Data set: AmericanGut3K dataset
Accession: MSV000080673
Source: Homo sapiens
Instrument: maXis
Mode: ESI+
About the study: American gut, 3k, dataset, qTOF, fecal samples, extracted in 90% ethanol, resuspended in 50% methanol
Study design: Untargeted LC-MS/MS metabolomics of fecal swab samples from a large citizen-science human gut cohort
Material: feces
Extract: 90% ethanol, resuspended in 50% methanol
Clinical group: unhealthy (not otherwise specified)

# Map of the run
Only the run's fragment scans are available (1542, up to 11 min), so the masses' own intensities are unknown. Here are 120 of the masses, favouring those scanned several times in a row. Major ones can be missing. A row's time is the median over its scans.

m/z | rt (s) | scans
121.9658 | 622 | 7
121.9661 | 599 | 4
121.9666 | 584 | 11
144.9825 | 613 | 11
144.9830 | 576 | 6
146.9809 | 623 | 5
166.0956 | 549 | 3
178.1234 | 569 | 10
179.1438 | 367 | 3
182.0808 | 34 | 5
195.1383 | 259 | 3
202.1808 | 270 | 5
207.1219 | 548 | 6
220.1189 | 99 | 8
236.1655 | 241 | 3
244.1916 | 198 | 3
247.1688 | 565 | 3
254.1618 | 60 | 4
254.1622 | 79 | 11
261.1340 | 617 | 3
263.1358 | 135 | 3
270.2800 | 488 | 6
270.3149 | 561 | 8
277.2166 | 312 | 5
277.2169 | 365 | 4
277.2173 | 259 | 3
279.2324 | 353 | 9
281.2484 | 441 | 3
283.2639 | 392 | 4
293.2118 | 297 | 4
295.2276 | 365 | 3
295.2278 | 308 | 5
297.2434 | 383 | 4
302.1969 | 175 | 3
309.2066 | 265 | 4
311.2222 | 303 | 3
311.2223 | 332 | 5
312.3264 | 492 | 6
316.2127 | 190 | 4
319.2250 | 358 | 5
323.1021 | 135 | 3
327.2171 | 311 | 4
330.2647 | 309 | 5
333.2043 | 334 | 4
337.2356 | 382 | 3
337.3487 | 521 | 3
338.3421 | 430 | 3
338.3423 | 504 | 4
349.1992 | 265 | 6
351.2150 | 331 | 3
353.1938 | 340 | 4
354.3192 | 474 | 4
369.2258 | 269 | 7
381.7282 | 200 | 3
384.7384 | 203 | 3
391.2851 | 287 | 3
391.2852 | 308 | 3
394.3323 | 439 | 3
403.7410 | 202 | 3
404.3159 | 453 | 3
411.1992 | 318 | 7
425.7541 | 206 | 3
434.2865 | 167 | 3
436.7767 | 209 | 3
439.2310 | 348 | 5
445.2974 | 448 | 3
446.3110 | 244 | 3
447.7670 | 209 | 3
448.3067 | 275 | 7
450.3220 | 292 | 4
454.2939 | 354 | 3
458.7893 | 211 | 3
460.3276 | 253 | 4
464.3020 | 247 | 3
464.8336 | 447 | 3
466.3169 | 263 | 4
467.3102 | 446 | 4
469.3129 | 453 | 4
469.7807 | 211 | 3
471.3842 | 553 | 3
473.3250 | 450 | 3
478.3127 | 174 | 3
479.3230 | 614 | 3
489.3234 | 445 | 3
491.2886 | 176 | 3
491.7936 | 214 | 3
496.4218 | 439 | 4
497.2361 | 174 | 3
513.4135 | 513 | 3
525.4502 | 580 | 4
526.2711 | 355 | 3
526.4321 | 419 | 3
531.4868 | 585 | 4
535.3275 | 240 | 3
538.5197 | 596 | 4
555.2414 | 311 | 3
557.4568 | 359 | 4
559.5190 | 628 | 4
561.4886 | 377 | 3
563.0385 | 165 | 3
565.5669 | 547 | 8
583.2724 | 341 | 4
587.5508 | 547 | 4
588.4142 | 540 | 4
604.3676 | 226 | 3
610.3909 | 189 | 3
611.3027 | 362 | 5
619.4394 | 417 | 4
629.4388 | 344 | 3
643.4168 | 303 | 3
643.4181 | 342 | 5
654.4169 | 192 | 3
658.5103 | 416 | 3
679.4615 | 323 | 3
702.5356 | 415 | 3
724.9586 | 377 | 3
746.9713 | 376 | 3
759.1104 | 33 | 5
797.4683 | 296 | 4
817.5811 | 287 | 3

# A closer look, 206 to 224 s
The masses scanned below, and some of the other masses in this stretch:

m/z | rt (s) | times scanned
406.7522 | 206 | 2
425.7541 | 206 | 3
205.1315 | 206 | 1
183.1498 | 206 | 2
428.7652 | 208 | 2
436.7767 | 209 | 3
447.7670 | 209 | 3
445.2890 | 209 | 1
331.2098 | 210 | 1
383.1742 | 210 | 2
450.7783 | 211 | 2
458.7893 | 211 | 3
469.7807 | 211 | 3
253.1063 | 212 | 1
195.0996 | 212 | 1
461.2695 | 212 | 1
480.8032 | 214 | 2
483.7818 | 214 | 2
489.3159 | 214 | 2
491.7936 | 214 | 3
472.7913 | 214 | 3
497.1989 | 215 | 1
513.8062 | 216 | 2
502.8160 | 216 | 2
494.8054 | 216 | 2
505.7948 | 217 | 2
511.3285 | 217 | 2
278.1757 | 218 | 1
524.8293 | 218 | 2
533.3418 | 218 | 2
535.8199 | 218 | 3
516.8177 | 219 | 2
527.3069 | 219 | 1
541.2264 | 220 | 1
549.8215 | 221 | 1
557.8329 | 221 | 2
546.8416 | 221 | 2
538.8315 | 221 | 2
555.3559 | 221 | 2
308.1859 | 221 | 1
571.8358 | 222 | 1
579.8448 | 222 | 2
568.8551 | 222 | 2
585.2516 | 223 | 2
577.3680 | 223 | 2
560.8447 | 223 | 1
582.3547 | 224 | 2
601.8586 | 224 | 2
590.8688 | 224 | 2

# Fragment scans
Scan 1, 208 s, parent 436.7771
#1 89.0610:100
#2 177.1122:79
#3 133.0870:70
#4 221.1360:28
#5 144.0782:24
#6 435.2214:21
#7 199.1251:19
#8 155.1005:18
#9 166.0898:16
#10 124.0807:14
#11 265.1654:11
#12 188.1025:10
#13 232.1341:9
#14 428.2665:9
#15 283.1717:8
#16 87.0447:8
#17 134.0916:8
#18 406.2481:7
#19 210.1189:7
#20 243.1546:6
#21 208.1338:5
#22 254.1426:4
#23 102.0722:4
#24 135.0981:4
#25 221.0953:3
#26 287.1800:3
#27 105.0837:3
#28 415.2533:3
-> Low-mass fragments fit 133.0870 C6H13O3+, 87.0447 C4H7O2+. No formula scored well. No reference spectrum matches.

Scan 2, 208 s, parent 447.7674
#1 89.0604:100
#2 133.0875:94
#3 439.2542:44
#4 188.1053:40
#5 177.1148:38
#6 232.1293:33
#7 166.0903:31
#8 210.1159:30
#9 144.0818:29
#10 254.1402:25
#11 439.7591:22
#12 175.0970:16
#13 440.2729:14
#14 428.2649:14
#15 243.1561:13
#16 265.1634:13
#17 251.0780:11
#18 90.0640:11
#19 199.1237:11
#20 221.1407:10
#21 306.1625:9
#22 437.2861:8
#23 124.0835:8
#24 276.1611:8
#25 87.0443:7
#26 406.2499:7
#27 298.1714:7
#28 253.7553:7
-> Low-mass fragments fit 144.0818 C10H10N+, 89.0604 C4H9O2+, 87.0443 C4H7O2+. No formula scored well. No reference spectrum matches.

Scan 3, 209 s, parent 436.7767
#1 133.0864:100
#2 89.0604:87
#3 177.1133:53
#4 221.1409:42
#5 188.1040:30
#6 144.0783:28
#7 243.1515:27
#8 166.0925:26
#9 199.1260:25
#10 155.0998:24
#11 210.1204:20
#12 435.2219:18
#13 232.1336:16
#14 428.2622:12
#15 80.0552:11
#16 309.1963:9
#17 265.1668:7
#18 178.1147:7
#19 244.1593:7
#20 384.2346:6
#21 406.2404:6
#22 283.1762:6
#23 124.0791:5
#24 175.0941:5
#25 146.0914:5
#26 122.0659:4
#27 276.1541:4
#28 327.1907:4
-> Low-mass fragments fit 133.0864 C6H13O3+, 89.0604 C4H9O2+. No formula scored well. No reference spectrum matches.

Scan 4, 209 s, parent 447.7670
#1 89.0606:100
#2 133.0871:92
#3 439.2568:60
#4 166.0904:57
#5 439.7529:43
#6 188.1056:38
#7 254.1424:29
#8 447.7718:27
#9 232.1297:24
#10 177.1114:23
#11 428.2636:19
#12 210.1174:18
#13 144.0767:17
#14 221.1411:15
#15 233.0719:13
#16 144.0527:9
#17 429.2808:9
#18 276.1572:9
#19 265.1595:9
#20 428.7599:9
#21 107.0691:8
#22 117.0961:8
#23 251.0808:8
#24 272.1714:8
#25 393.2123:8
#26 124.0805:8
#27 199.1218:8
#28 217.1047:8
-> Low-mass fragments fit 133.0871 C6H13O3+, 89.0606 C4H9O2+. No formula scored well. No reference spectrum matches.

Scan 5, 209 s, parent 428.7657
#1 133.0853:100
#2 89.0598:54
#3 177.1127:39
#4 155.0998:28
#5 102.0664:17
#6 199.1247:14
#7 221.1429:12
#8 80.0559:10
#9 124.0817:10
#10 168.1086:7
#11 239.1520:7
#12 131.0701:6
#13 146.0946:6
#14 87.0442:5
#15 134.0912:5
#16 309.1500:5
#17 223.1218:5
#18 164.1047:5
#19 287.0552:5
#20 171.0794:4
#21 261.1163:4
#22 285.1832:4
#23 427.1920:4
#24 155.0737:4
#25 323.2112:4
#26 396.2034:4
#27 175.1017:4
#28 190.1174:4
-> Low-mass fragments fit 89.0598 C4H9O2+, 87.0442 C4H7O2+. No formula scored well. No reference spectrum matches.

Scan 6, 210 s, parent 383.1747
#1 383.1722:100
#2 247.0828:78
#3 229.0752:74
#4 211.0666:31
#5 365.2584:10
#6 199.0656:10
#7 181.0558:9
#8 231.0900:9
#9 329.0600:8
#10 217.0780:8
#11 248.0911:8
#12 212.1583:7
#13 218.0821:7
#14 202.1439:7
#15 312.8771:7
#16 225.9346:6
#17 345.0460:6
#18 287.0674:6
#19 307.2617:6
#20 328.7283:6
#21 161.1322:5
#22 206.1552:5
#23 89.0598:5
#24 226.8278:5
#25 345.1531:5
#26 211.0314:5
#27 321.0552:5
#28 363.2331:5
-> Low-mass fragments fit 161.1322 C12H17+, 89.0598 C4H9O2+. No formula scored well. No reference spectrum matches.

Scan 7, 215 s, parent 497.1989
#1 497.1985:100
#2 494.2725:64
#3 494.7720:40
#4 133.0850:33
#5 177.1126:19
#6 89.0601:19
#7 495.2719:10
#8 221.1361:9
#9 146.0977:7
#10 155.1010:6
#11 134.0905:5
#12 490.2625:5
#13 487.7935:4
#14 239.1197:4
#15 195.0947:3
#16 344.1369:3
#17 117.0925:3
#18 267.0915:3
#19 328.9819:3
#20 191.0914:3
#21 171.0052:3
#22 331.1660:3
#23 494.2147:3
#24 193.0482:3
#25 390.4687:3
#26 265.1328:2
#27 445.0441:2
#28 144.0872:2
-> Low-mass fragments fit 146.0977 C10H12N+, 89.0601 C4H9O2+. No formula scored well. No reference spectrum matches.

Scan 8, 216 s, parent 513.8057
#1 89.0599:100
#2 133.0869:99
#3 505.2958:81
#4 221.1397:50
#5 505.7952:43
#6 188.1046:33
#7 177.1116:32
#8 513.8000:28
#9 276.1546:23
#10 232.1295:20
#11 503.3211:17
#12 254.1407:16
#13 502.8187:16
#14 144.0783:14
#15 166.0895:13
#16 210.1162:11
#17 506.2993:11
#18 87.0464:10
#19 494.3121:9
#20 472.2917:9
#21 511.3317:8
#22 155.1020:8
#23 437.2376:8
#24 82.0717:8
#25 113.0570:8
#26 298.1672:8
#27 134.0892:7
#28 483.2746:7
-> Low-mass fragments fit 133.0869 C6H13O3+, 89.0599 C4H9O2+. No formula scored well. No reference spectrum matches.

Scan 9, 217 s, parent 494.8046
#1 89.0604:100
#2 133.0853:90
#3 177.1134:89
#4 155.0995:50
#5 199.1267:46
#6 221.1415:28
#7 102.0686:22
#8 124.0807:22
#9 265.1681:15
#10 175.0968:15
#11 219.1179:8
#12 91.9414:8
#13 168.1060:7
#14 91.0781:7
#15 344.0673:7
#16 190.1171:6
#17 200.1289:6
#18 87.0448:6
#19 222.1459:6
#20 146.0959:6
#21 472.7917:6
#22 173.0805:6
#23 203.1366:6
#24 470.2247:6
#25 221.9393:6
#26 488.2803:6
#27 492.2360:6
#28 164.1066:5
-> Low-mass fragments fit 146.0959 C10H12N+, 89.0604 C4H9O2+, 87.0448 C4H7O2+. No formula scored well. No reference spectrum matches.

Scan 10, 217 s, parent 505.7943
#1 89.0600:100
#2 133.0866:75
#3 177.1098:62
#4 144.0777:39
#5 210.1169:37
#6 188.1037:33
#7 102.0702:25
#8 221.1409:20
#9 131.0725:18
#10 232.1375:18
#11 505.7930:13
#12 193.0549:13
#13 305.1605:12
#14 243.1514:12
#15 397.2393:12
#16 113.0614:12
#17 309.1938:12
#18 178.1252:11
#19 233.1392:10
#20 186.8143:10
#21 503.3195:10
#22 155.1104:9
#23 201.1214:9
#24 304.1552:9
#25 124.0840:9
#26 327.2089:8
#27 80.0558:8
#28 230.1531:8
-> Low-mass fragments fit 133.0866 C6H13O3+, 89.0600 C4H9O2+. No formula scored well. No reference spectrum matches.

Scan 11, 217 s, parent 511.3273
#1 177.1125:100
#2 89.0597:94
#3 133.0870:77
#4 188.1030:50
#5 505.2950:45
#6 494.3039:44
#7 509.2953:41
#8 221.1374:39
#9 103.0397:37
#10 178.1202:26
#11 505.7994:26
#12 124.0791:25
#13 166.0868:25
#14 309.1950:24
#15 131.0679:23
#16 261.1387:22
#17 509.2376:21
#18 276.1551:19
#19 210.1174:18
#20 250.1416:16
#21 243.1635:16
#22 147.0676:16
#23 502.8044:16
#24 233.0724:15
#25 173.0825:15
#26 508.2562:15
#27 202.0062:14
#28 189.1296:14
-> Tentative composition C28H47O8+. This scan alone may not settle the call.

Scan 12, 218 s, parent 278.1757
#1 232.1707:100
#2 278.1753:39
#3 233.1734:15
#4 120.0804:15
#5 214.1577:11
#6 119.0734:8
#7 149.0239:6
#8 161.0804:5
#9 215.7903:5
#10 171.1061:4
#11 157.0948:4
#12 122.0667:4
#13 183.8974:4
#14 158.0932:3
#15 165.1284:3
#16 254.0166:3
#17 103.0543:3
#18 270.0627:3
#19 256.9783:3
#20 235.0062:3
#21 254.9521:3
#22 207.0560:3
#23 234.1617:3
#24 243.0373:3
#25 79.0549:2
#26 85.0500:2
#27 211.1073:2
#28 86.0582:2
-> Ion C16H24NO3+, likely [M+H]+ of C16H23NO3; structure open. Confidence 0.94. Likely class: Carboxylic acids and derivatives.
Peak formulas, by exact mass: 120.0804: C8H10N+ | 149.0239: C8H5O3+ | 232.1707: C15H22NO+ | 278.1753: C16H24NO3+ (precursor)
Possible structures for C16H23NO3 [M+H]+ (probability): CCCCCC(=O)CNC(Cc1ccccc1)C(=O)O (in silico): 0.18 | not listed: 0.82

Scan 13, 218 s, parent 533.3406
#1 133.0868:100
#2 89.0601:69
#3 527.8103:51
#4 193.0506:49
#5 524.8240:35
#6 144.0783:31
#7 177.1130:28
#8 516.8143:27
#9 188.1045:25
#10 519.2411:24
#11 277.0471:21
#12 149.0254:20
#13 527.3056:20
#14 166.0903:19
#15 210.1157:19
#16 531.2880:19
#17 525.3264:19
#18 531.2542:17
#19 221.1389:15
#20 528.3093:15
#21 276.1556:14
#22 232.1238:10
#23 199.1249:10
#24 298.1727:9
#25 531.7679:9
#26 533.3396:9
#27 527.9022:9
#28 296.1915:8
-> Low-mass fragments fit 133.0868 C6H13O3+, 89.0601 C4H9O2+. No formula scored well. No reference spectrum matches.

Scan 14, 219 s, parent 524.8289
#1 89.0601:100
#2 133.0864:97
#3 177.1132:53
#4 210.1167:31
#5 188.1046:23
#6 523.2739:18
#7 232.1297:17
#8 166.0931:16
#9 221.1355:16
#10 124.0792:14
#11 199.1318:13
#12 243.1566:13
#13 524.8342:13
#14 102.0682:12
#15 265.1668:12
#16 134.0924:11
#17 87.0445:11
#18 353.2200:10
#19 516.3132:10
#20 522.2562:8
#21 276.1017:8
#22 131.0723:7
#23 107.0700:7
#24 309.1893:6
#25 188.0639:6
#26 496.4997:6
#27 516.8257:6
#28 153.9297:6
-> Low-mass fragments fit 133.0864 C6H13O3+, 107.0700 C4H11O3+, 89.0601 C4H9O2+, 87.0445 C4H7O2+. No formula scored well. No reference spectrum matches.

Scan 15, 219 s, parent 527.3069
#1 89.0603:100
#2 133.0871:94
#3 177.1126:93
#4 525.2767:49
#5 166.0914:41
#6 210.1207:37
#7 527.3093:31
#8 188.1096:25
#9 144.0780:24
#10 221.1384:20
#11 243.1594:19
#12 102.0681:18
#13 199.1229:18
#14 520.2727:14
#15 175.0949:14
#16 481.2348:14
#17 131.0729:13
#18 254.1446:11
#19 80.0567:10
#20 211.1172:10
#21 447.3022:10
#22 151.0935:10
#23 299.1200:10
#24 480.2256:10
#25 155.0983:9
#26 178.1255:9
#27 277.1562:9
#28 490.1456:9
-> Tentative composition C24H47O12+. This scan alone may not settle the call. Confidence 0.64.
Peak formulas, by exact mass: 89.0603: C4H9O2+ | 133.0871: C6H13O3+ | 177.1126: C8H17O4+ | 211.1172: C8H19O6+ | 221.1384: C10H21O5+ | 243.1594: C13H23O4+ | 527.3093: C24H47O12+ (precursor)

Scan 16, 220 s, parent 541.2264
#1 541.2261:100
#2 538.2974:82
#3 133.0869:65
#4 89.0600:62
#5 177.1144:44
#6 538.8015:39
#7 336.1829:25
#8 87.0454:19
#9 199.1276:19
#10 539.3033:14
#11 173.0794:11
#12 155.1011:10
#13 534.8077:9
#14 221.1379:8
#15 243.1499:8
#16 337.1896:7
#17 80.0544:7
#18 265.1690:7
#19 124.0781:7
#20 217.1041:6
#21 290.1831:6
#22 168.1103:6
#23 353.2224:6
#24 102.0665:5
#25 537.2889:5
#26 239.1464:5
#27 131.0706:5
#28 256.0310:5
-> Ion formula C24H38NaO12+; adduct and structure open. Another ion of the same compound would help confirm this.

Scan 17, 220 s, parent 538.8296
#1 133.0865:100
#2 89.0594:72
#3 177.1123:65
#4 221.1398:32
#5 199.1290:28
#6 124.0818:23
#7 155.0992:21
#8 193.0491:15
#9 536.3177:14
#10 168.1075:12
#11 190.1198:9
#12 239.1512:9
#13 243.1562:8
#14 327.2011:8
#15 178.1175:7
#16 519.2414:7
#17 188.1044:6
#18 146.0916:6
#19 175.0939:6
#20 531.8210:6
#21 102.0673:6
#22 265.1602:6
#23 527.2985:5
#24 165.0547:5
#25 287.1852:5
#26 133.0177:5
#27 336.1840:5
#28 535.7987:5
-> Low-mass fragments fit 133.0865 C6H13O3+, 89.0594 C4H9O2+. No formula scored well. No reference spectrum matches.

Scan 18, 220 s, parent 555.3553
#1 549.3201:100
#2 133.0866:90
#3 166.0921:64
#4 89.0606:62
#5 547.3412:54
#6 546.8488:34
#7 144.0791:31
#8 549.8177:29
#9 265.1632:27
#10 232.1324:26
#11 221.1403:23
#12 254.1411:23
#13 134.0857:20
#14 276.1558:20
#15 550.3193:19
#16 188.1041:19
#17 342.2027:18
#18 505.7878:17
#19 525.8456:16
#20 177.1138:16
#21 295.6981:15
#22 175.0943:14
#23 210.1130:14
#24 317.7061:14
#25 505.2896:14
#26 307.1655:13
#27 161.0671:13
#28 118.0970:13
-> Tentative composition C30H51O9+. This scan alone may not settle the call. Some main peaks are unassigned, so the spectrum may be mixed.

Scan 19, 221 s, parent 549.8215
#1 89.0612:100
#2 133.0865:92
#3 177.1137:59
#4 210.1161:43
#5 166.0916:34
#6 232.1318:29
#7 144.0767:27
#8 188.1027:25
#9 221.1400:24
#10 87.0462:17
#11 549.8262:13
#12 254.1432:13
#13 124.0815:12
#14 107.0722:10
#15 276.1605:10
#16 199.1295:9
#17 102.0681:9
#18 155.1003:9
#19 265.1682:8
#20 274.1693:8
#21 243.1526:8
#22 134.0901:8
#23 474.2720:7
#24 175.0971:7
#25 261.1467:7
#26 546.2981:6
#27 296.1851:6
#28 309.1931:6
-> Low-mass fragments fit 144.0767 C5H10N3O2+, 133.0865 C6H13O3+. No formula scored well. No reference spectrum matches.

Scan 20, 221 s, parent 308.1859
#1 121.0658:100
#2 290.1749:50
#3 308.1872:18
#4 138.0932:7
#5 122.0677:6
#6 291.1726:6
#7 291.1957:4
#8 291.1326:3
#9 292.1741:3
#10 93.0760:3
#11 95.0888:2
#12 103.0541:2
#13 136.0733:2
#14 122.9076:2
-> Ion C17H26NO4+, likely [M+H]+ of C17H25NO4; structure open. This scan alone may not settle the call. Confidence 0.87.
Peak formulas, by exact mass: 121.0658: C8H9O+ | 290.1749: C17H24NO3+ | 308.1872: C17H26NO4+ (precursor)

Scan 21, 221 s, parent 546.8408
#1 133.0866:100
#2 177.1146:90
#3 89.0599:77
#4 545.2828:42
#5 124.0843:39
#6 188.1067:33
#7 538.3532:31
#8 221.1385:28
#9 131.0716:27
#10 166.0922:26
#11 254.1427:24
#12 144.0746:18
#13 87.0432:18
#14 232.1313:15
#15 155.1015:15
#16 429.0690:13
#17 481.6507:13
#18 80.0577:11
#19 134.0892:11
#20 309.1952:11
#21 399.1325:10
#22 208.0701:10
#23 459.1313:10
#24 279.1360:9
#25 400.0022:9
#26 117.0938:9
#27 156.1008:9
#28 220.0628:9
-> Low-mass fragments fit 133.0866 C6H13O3+, 89.0599 C4H9O2+, 87.0432 C4H7O2+. No formula scored well. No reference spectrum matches.

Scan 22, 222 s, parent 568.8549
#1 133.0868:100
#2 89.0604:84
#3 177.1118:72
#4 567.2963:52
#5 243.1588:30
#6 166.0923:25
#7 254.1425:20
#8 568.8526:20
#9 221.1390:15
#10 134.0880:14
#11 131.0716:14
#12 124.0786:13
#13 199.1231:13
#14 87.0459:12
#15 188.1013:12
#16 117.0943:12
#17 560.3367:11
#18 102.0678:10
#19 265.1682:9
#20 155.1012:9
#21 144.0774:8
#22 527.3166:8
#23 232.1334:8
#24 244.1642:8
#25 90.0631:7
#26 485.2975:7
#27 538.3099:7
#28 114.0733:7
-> Low-mass fragments fit 133.0868 C6H13O3+, 89.0604 C4H9O2+. No formula scored well. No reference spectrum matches.

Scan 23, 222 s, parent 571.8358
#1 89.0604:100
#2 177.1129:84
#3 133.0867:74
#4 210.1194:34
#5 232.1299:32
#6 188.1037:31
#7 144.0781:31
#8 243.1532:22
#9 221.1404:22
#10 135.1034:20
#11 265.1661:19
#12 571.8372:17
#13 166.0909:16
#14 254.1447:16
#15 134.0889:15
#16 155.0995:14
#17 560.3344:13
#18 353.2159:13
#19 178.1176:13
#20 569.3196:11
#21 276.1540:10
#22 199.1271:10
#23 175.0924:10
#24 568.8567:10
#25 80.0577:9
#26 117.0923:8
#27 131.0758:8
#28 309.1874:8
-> Low-mass fragments fit 133.0867 C6H13O3+, 89.0604 C4H9O2+. No formula scored well. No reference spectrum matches.

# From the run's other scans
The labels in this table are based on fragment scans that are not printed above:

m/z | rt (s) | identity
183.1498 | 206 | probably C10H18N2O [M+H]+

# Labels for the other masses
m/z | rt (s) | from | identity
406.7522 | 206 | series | likely an ethoxylated polymer, one of a series with steps of C2H4O
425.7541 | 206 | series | likely an ethoxylated polymer, one of a series with steps of C2H4O
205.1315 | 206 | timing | probably [M+Na]+ of the molecule that gives 183.1498 (C10H18N2O)
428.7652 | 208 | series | likely an ethoxylated polymer, one of a series with steps of C2H4O
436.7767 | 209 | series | likely an ethoxylated polymer, one of a series with steps of C2H4O
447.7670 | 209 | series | likely an ethoxylated polymer, one of a series with steps of C2H4O
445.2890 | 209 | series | likely an ethoxylated polymer, one of a series with steps of C2H4O
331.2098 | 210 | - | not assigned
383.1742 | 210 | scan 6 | not assigned
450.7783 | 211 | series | likely an ethoxylated polymer, one of a series with steps of C2H4O
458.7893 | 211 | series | likely an ethoxylated polymer, one of a series with steps of C2H4O
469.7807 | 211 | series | likely an ethoxylated polymer, one of a series with steps of C2H4O
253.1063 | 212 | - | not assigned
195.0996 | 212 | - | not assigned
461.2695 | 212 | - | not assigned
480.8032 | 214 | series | likely an ethoxylated polymer, one of a series with steps of C2H4O
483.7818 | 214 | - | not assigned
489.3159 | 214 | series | likely an ethoxylated polymer, one of a series with steps of C2H4O
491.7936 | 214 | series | likely an ethoxylated polymer, one of a series with steps of C2H4O
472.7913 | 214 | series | likely an ethoxylated polymer, one of a series with steps of C2H4O
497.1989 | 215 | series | likely an ethoxylated polymer, one of a series with steps of C2H4O
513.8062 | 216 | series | likely an ethoxylated polymer, one of a series with steps of C2H4O
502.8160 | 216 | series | likely an ethoxylated polymer, one of a series with steps of C2H4O
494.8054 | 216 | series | likely an ethoxylated polymer, one of a series with steps of C2H4O
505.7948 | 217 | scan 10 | not assigned
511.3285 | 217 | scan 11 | tentatively C28H47O8+, in a PEG-type series, so probably a contaminant
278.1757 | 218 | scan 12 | probably C16H23NO3 [M+H]+
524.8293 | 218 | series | likely an ethoxylated polymer, one of a series with steps of C2H4O
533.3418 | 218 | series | likely an ethoxylated polymer, one of a series with steps of C2H4O
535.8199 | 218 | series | likely an ethoxylated polymer, one of a series with steps of C2H4O
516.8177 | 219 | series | likely an ethoxylated polymer, one of a series with steps of C2H4O
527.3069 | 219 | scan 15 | tentatively C24H47O12+
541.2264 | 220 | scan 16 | probably C24H38NaO12+, in a PEG-type series, so probably a contaminant
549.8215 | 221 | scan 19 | not assigned
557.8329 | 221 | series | likely an ethoxylated polymer, one of a series with steps of C2H4O
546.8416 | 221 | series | likely an ethoxylated polymer, one of a series with steps of C2H4O
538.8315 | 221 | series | likely an ethoxylated polymer, one of a series with steps of C2H4O
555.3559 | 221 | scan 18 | tentatively C30H51O9+ (the spectrum may be mixed), in a PEG-type series, so probably a contaminant
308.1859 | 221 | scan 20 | probably C17H25NO4 [M+H]+
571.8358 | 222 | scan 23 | not assigned
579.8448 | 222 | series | likely an ethoxylated polymer, one of a series with steps of C2H4O
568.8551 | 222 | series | likely an ethoxylated polymer, one of a series with steps of C2H4O
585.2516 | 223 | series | likely an ethoxylated polymer, one of a series with steps of C2H4O
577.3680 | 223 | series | likely an ethoxylated polymer, one of a series with steps of C2H4O
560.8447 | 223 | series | likely an ethoxylated polymer, one of a series with steps of C2H4O
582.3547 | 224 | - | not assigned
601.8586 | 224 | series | likely an ethoxylated polymer, one of a series with steps of C2H4O
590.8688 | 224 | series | likely an ethoxylated polymer, one of a series with steps of C2H4O

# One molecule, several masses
- At 206 s, 2 masses probably come from one molecule, C10H18N2O: 183.1498 [M+H]+ and 205.1315 [M+Na]+.